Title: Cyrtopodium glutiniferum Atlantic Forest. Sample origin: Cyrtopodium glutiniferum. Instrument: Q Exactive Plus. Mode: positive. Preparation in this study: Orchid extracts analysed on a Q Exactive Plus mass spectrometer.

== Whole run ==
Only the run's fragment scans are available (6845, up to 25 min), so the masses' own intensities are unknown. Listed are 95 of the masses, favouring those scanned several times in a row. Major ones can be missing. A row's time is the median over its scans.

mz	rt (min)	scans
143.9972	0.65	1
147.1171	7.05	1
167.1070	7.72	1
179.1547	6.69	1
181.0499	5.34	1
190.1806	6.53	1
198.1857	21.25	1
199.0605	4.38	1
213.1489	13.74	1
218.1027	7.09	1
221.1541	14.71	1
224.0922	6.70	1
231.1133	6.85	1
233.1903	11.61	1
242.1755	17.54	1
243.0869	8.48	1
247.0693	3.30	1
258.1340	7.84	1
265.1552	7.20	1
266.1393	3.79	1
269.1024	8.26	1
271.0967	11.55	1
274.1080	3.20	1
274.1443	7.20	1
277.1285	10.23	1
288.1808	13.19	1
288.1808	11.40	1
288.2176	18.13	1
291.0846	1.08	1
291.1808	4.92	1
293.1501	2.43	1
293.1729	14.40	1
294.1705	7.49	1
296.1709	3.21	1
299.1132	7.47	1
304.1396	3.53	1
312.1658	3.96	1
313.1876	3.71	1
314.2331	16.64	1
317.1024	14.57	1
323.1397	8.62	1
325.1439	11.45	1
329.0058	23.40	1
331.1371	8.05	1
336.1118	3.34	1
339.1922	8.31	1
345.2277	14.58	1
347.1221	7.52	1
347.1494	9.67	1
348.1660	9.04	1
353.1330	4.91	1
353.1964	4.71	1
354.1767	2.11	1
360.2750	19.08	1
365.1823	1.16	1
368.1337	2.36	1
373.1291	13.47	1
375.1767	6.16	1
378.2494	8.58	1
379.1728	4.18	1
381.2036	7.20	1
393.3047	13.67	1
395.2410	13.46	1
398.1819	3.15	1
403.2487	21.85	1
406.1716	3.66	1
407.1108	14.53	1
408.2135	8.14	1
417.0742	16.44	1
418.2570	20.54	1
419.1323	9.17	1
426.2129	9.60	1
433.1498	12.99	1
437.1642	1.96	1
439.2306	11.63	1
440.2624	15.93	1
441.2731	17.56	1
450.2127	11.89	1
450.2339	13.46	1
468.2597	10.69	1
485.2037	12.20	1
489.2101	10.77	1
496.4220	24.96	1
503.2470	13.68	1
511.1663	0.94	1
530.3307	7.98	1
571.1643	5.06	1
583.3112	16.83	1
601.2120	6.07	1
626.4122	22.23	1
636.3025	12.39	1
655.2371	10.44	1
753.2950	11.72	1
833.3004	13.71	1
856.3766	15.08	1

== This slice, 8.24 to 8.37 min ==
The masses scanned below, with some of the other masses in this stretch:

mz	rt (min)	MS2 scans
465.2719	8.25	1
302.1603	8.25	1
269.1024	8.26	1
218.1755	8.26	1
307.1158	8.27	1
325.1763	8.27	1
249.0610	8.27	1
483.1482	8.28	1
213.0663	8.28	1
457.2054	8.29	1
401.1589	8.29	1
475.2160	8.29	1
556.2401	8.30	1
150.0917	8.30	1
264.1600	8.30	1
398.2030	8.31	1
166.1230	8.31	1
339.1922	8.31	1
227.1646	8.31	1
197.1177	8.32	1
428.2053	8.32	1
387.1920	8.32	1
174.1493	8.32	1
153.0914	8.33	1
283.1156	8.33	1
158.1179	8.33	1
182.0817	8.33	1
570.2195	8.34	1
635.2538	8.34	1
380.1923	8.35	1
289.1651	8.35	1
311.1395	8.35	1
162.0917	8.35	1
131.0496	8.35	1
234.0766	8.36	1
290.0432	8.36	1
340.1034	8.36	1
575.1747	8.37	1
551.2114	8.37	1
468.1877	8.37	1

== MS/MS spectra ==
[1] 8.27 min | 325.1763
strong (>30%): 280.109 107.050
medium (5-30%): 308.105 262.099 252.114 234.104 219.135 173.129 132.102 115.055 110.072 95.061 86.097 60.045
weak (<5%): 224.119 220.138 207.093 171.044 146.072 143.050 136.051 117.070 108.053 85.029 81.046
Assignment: Composition C16H25N2O5+; not identified further. A better scan would help confirm this. Some main peaks are unassigned, so the spectrum may be mixed.

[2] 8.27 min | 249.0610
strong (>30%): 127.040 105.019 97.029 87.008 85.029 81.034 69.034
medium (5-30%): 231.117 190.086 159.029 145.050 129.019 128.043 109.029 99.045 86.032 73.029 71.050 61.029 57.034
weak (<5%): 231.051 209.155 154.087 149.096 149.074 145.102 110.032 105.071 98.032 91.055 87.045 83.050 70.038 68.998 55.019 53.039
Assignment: Composition C9H13O8+; not identified further.
Possible structures for C9H14O9 [M+H-H2O]+ (probability):
O=C(O)CC(=O)OCC1OC(O)C(O)C(O)C1O, p=0.33
O=CC(O)C(O)C(O)C(O)COC(=O)CC(=O)O, p=0.04
none of these, p=0.63
Annotated peaks:
m/z 159.029 C6H7O5+ (C3H6O3 lost)
m/z 145.050 C6H9O4+ (C3H4O4 lost)
m/z 129.019 C5H5O4+ (C4H8O4 lost)
m/z 127.040 C6H7O3+ (C3H6O5 lost)
m/z 109.029 C6H5O2+ (C3H8O6 lost)
m/z 105.019 C3H5O4+ (C6H8O4 lost)
m/z 99.045 C5H7O2+ (C4H6O6 lost)
m/z 97.029 C5H5O2+ (C4H8O6 lost)
m/z 87.008 C3H3O3+ (C6H10O5 lost)
m/z 85.029 C4H5O2+ (C5H8O6 lost)
m/z 81.034 C5H5O+ (C4H8O7 lost)
m/z 73.029 C3H5O2+ (C6H8O6 lost)
m/z 71.050 C4H7O+ (C5H6O7 lost)
m/z 69.034 C4H5O+ (C5H8O7 lost)
m/z 61.029 C2H5O2+ (C7H8O6 lost)
m/z 57.034 C3H5O+ (C6H8O7 lost)

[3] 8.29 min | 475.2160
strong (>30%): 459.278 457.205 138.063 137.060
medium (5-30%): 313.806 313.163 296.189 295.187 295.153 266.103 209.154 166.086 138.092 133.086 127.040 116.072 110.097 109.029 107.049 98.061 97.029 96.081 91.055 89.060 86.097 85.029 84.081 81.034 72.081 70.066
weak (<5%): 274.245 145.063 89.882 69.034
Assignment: Low-mass fragments fit 138.092 C8H12NO+, 127.040 C6H7O3+, 110.097 C7H12N+, 109.029 C6H5O2+, 107.049 C7H7O+, 98.061 C5H8NO+, 97.029 C5H5O2+, 96.081 C6H10N+, 89.060 C4H9O2+, 86.097 C5H12N+, 84.081 C5H10N+, 81.034 C5H5O+, 72.081 C4H10N+, 70.066 C4H8N+. Commonly read as 89.060 (polyethylene glycol unit), though other structures fit. No formula scored well. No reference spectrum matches.

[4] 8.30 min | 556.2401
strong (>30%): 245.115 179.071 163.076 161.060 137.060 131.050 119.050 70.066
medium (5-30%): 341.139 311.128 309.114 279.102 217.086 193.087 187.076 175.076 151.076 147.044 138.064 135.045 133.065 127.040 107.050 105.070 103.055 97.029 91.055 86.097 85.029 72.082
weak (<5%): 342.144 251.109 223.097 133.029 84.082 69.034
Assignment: Composition C26H38NO12+; not identified further.
Annotated peaks:
m/z 279.102 C18H15O3+
m/z 251.109 C17H15O2+
m/z 223.097 C12H15O4+
m/z 217.086 C13H13O3+
m/z 193.087 C11H13O3+
m/z 187.076 C12H11O2+
m/z 179.071 C10H11O3+
m/z 175.076 C11H11O2+
m/z 163.076 C10H11O2+
m/z 161.060 C10H9O2+
m/z 151.076 C9H11O2+
m/z 147.044 C9H7O2+
m/z 137.060 C8H9O2+
m/z 135.045 C8H7O2+
m/z 133.065 C9H9O+
m/z 133.029 C8H5O2+
m/z 131.050 C9H7O+
m/z 127.040 C6H7O3+
m/z 119.050 C8H7O+
m/z 107.050 C7H7O+
m/z 105.070 C8H9+
m/z 103.055 C8H7+
m/z 97.029 C5H5O2+
m/z 91.055 C7H7+
m/z 85.029 C4H5O2+
m/z 69.034 C4H5O+

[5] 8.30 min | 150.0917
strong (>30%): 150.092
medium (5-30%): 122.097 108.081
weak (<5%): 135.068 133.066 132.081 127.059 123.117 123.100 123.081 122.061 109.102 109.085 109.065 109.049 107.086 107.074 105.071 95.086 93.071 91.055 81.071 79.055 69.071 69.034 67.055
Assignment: Composition C9H12NO+; not identified further.
Annotated peaks:
m/z 150.092 C9H12NO+ precursor
m/z 133.066 C9H9O+ (NH3 lost)
m/z 123.081 C8H11O+ (HCN lost)
m/z 122.097 C8H12N+ (CO lost)
m/z 109.065 C7H9O+ (C2H3N lost)
m/z 108.081 C7H10N+ (C2H2O lost)
m/z 105.071 C8H9+ (CH3NO lost)
m/z 95.086 C7H11+ (C2HNO lost)
m/z 81.071 C6H9+ (C3H3NO lost)
m/z 67.055 C5H7+ (C4H5NO lost)

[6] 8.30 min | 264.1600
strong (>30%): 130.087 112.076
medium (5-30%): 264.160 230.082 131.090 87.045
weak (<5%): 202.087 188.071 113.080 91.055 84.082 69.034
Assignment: C15H22NO3+; most likely C15H21NO3 as [M+H]+. No structure assigned.
Annotated peaks:
m/z 264.160 C15H22NO3+ precursor
m/z 130.087 C6H12NO2+ (C9H10O lost)
m/z 112.076 C6H10NO+ (C9H12O2 lost)
m/z 87.045 C4H7O2+ (C11H15NO lost)

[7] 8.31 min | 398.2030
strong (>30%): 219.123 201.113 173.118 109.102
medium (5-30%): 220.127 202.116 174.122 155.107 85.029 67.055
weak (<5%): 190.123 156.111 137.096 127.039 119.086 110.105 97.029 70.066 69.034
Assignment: C16H32NO10+; most likely C16H28O10 as [M+NH4]+. No structure assigned.
Annotated peaks:
m/z 219.123 C10H19O5+ (C6H13NO5 lost)
m/z 201.113 C10H17O4+ (C6H15NO6 lost)
m/z 173.118 C9H17O3+
m/z 155.107 C9H15O2+
m/z 109.102 C8H13+
m/z 85.029 C4H5O2+
m/z 67.055 C5H7+

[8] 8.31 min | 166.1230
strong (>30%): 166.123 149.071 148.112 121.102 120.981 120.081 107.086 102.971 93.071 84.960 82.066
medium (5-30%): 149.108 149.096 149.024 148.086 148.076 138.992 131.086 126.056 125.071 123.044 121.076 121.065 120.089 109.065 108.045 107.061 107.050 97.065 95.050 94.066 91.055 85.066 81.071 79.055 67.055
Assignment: Composition C10H16NO+; not identified further.
Annotated peaks:
m/z 166.123 C10H16NO+ precursor
m/z 149.096 C10H13O+ (NH3 lost)
m/z 148.112 C10H14N+ (H2O lost)
m/z 131.086 C10H11+ (H2O + NH3 lost)
m/z 121.102 C9H13+ (CH3NO lost)
m/z 121.065 C8H9O+ (C2H7N lost)
m/z 120.081 C8H10N+ (C2H6O lost)
m/z 109.065 C7H9O+ (C3H7N lost)
m/z 108.045 C6H6NO+ (C4H10 lost)
m/z 107.086 C8H11+ (C2H5NO lost)
m/z 107.050 C7H7O+ (C3H9N lost)
m/z 97.065 C6H9O+ (C4H7N lost)
m/z 95.050 C6H7O+ (C4H9N lost)
m/z 94.066 C6H8N+ (C4H8O lost)
m/z 93.071 C7H9+ (C3H7NO lost)
m/z 91.055 C7H7+ (C3H9NO lost)
m/z 85.066 C5H9O+ (C5H7N lost)
m/z 82.066 C5H8N+ (C5H8O lost)
m/z 81.071 C6H9+ (C4H7NO lost)
m/z 79.055 C6H7+ (C4H9NO lost)
m/z 67.055 C5H7+ (C5H9NO lost)

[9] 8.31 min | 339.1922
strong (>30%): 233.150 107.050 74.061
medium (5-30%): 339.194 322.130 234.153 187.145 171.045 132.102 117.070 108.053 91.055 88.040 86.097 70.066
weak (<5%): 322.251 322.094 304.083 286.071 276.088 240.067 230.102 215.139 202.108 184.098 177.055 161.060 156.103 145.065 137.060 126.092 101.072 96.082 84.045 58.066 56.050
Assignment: C17H27N2O5+; most likely C17H26N2O5 as [M+H]+. No structure assigned. Class: Carboxylic acids and derivatives.
Annotated peaks:
m/z 339.194 C17H27N2O5+ precursor
m/z 233.150 C10H21N2O4+ (C7H6O lost)
m/z 215.139 C10H19N2O3+ (C7H8O2 lost)
m/z 187.145 C9H19N2O2+ (C8H8O3 lost)
m/z 177.055 C10H9O3+ (C7H18N2O2 lost)
m/z 171.045 C11H7O2+
m/z 132.102 C6H14NO2+
m/z 117.070 C9H9+
m/z 107.050 C7H7O+
m/z 96.082 C6H10N+
m/z 91.055 C7H7+
m/z 88.040 C3H6NO2+
m/z 86.097 C5H12N+
m/z 74.061 C3H8NO+
m/z 70.066 C4H8N+
m/z 56.050 C3H6N+

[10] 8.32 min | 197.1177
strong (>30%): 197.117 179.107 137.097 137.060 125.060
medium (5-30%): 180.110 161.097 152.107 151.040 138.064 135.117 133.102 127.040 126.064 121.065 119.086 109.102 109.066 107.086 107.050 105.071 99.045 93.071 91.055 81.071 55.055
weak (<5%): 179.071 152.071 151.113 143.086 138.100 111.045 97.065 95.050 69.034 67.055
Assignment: Composition C11H17O3+; not identified further.
Annotated peaks:
m/z 197.117 C11H17O3+ precursor
m/z 179.107 C11H15O2+ (H2O lost)
m/z 161.097 C11H13O+ (2 H2O lost)
m/z 151.113 C10H15O+ (CH2O2 lost)
m/z 143.086 C11H11+ (3 H2O lost)
m/z 137.097 C9H13O+ (C2H4O2 lost)
m/z 137.060 C8H9O2+ (C3H8O lost)
m/z 135.117 C10H15+ (CH2O3 lost)
m/z 133.102 C10H13+ (CH2O2 + H2O lost)
m/z 127.040 C6H7O3+ (C5H10 lost)
m/z 125.060 C7H9O2+ (C4H8O lost)
m/z 121.065 C8H9O+ (C3H8O2 lost)
m/z 119.086 C9H11+ (C2H6O3 lost)
m/z 111.045 C6H7O2+ (C5H10O lost)
m/z 109.102 C8H13+ (C3H4O3 lost)
m/z 109.066 C7H9O+ (C4H8O2 lost)
m/z 107.086 C8H11+ (C3H6O3 lost)
m/z 107.050 C7H7O+ (C4H10O2 lost)
m/z 105.071 C8H9+ (C3H8O3 lost)
m/z 99.045 C5H7O2+ (C6H10O lost)
m/z 97.065 C6H9O+ (C5H8O2 lost)
m/z 95.050 C6H7O+ (C5H10O2 lost)
m/z 93.071 C7H9+ (C4H8O3 lost)
m/z 91.055 C7H7+ (C4H10O3 lost)
m/z 81.071 C6H9+ (C5H8O3 lost)
m/z 69.034 C4H5O+ (C7H12O2 lost)
m/z 55.055 C4H7+ (C7H10O3 lost)

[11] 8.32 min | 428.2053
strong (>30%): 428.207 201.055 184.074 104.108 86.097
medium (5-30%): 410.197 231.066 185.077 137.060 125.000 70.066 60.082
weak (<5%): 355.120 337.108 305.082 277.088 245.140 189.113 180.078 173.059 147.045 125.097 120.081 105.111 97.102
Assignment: Probably LPC 9:1;O2, C17H34NO9P, as [M+H]+.
Annotated peaks:
m/z 428.207 C17H35NO9P+ precursor
m/z 231.066 C13H11O4+
m/z 201.055 C12H9O3+
m/z 184.074 C5H15NO4P+
m/z 137.060 C8H9O2+
m/z 125.097 C8H13O+
m/z 125.000 C2H6O4P+
m/z 104.108 C5H14NO+
m/z 86.097 C5H12N+
m/z 70.066 C4H8N+
m/z 60.082 C3H10N+

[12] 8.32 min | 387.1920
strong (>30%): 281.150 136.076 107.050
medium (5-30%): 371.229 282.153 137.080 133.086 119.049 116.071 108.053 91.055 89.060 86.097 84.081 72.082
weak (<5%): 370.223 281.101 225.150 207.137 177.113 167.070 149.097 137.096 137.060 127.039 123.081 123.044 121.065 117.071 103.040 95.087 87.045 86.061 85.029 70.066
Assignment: Ranked ion formulas (unconfirmed): C21H27N2O5+, score 0.67. Top candidate: [M+H]+ of C21H26N2O5. If C21H27N2O5+: fragments: 281.150 C14H21N2O4+, 136.076 C8H10NO+, 121.065 C8H9O+, 119.049 C8H7O+, 116.071 C5H10NO2+, 107.050 C7H7O+, 91.055 C7H7+, 86.097 C5H12N+, 84.081 C5H10N+, 72.082 C4H10N+, 70.066 C4H8N+. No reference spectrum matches.

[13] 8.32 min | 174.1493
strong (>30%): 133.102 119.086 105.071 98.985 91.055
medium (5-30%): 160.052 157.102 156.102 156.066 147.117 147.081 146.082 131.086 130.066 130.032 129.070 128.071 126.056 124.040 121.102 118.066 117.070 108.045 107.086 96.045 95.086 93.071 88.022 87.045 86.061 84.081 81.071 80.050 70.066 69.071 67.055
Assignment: C9H20NO2+; most likely C9H19NO2 as [M+H]+. No structure assigned. Some main peaks are unassigned, so the spectrum may be mixed.

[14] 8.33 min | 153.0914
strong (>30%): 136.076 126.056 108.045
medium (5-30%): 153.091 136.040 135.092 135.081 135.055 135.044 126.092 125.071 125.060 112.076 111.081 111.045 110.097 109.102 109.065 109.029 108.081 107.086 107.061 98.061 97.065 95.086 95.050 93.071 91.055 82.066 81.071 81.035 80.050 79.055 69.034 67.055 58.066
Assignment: C9H13O2+; most likely C9H12O2 as [M+H]+. No structure assigned. Some main peaks are unassigned, so the spectrum may be mixed.

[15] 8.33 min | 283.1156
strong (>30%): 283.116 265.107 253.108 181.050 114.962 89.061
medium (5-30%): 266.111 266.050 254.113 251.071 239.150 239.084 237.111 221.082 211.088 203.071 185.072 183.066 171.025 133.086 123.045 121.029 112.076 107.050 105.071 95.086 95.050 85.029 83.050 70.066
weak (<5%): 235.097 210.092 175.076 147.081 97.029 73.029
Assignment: Losses from the precursor: H2O to 265.107, CH2O2 to 237.111. Low-mass fragments fit 133.086 C6H13O3+, 112.076 C6H10NO+, 107.050 C7H7O+, 105.071 C8H9+, 95.086 C7H11+, 95.050 C6H7O+, 89.061 C4H9O2+, 85.029 C4H5O2+, 83.050 C5H7O+. Commonly read as 133.086 (polyethylene glycol unit), 89.061 (polyethylene glycol unit), though other structures fit. No formula scored well. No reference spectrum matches.

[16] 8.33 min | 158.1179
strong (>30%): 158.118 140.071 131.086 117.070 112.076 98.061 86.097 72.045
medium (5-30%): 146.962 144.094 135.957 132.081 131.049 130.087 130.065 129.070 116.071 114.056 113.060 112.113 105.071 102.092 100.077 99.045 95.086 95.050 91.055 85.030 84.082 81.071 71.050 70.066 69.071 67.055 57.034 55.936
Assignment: C8H16NO2+; most likely C8H15NO2 as [M+H]+. No structure assigned.
Annotated peaks:
m/z 158.118 C8H16NO2+ precursor
m/z 130.087 C6H12NO2+ (C2H4 lost)
m/z 116.071 C5H10NO2+ (C3H6 lost)
m/z 114.056 C5H8NO2+ (C3H8 lost)
m/z 113.060 C6H9O2+ (C2H7N lost)
m/z 112.113 C7H14N+ (CH2O2 lost)
m/z 112.076 C6H10NO+ (C2H6O lost)
m/z 105.071 C8H9+ (2 H2O + NH3 lost)
m/z 102.092 C5H12NO+ (C3H4O lost)
m/z 100.077 C5H10NO+ (C3H6O lost)
m/z 99.045 C5H7O2+ (C3H9N lost)
m/z 98.061 C5H8NO+ (C3H8O lost)
m/z 95.086 C7H11+ (CH5NO2 lost)
m/z 95.050 C6H7O+
m/z 91.055 C7H7+
m/z 86.097 C5H12N+ (C3H4O2 lost)
m/z 85.030 C4H5O2+ (C4H11N lost)
m/z 84.082 C5H10N+ (C3H6O2 lost)
m/z 81.071 C6H9+ (C2H7NO2 lost)
m/z 72.045 C3H6NO+ (C5H10O lost)
m/z 71.050 C4H7O+ (C4H9NO lost)
m/z 70.066 C4H8N+ (C4H8O2 lost)
m/z 69.071 C5H9+ (C3H7NO2 lost)
m/z 67.055 C5H7+ (C3H9NO2 lost)
m/z 57.034 C3H5O+ (C5H11NO lost)

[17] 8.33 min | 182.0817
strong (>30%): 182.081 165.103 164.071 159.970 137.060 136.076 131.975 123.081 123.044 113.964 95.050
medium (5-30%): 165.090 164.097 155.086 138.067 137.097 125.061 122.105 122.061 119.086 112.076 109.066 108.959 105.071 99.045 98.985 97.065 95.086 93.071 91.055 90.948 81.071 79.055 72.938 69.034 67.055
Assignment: Composition C9H12NO3+; not identified further.
Annotated peaks:
m/z 182.081 C9H12NO3+ precursor
m/z 164.071 C9H10NO2+ (H2O lost)
m/z 137.060 C8H9O2+ (CH3NO lost)
m/z 136.076 C8H10NO+ (CH2O2 lost)
m/z 125.061 C7H9O2+ (C2H3NO lost)
m/z 123.081 C8H11O+ (CHNO2 lost)
m/z 123.044 C7H7O2+ (C2H5NO lost)
m/z 122.061 C7H8NO+ (C2H4O2 lost)
m/z 112.076 C6H10NO+ (C3H2O2 lost)
m/z 109.066 C7H9O+ (C2H3NO2 lost)
m/z 105.071 C8H9+ (CH3NO3 lost)
m/z 99.045 C5H7O2+ (C4H5NO lost)
m/z 97.065 C6H9O+ (C3H3NO2 lost)
m/z 95.086 C7H11+ (C2HNO3 lost)
m/z 95.050 C6H7O+ (C3H5NO2 lost)
m/z 93.071 C7H9+ (C2H3NO3 lost)
m/z 91.055 C7H7+ (C2H5NO3 lost)
m/z 81.071 C6H9+ (C3H3NO3 lost)
m/z 79.055 C6H7+ (C3H5NO3 lost)
m/z 69.034 C4H5O+ (C5H7NO2 lost)
m/z 67.055 C5H7+ (C4H5NO3 lost)

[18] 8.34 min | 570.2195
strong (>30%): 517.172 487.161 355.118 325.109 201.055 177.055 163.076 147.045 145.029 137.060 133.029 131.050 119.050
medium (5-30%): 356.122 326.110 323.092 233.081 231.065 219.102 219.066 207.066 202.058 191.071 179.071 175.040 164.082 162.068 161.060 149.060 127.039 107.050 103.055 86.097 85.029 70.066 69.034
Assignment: Composition C26H36NO13+; not identified further.
Annotated peaks:
m/z 517.172 C26H29O11+ (2 H2O + NH3 lost)
m/z 233.081 C13H13O4+
m/z 219.102 C13H15O3+
m/z 219.066 C12H11O4+
m/z 207.066 C11H11O4+
m/z 201.055 C12H9O3+
m/z 191.071 C11H11O3+
m/z 179.071 C10H11O3+
m/z 177.055 C10H9O3+
m/z 175.040 C10H7O3+
m/z 163.076 C10H11O2+
m/z 162.068 C10H10O2+•
m/z 161.060 C10H9O2+
m/z 149.060 C9H9O2+
m/z 147.045 C9H7O2+
m/z 145.029 C9H5O2+
m/z 137.060 C8H9O2+
m/z 133.029 C8H5O2+
m/z 131.050 C9H7O+
m/z 127.039 C6H7O3+
m/z 119.050 C8H7O+
m/z 107.050 C7H7O+
m/z 103.055 C8H7+
m/z 85.029 C4H5O2+
m/z 69.034 C4H5O+

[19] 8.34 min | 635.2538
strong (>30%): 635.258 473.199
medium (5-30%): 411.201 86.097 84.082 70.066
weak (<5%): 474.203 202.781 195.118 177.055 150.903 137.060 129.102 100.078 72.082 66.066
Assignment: Low-mass fragments fit 86.097 C5H12N+, 84.082 C5H10N+, 72.082 C4H10N+, 70.066 C4H8N+. Commonly read as 86.097 (leucine or isoleucine immonium), 84.082 (lysine or pipecolate immonium), 70.066 (proline immonium), though other structures fit. No formula scored well. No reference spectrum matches.

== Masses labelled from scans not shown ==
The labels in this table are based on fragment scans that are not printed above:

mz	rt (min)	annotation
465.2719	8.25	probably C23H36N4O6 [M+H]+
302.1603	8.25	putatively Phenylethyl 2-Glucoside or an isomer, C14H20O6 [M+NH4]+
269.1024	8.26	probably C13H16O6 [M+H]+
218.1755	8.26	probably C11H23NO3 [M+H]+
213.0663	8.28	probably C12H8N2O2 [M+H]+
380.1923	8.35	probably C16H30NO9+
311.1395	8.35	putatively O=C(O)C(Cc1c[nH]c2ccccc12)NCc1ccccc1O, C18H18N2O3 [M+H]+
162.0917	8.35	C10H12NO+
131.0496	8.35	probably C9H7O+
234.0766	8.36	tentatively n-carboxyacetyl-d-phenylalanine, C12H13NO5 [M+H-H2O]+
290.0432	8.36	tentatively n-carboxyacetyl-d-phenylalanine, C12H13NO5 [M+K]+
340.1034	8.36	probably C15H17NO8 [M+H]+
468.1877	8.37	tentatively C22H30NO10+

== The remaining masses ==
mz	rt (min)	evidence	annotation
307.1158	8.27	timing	probably [M+Na]+ of the molecule that gives 302.1603 (putatively Phenylethyl 2-Glucoside or an isomer)
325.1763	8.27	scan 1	probably C16H25N2O5+ (the spectrum may be mixed)
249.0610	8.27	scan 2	C9H13O8+
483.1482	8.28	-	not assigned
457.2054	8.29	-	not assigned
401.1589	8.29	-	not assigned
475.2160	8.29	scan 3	not assigned
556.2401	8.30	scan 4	C26H38NO12+
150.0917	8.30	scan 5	C9H12NO+
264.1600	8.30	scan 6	probably C15H21NO3 [M+H]+
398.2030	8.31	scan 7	probably C16H28O10 [M+NH4]+
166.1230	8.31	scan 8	C10H16NO+
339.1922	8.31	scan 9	probably C17H26N2O5 [M+H]+
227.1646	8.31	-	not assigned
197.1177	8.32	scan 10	C11H17O3+
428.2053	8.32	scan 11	likely LPC 9:1;O2, C17H34NO9P [M+H]+
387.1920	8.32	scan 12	not assigned
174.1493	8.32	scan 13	probably C9H19NO2 [M+H]+ (the spectrum may be mixed)
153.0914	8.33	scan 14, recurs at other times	probably C9H12O2 [M+H]+ (the spectrum may be mixed) (perhaps background, or a peak's tail)
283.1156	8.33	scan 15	not assigned
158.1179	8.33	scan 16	probably C8H15NO2 [M+H]+
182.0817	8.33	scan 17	C9H12NO3+
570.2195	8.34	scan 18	C26H36NO13+
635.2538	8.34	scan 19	not assigned
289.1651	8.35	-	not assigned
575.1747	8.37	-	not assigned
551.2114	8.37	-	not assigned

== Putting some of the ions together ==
- At 8.25 min, 2 masses probably come from one molecule, putatively Phenylethyl 2-Glucoside or an isomer (C14H20O6): 302.1603 [M+NH4]+ and 307.1158 [M+Na]+.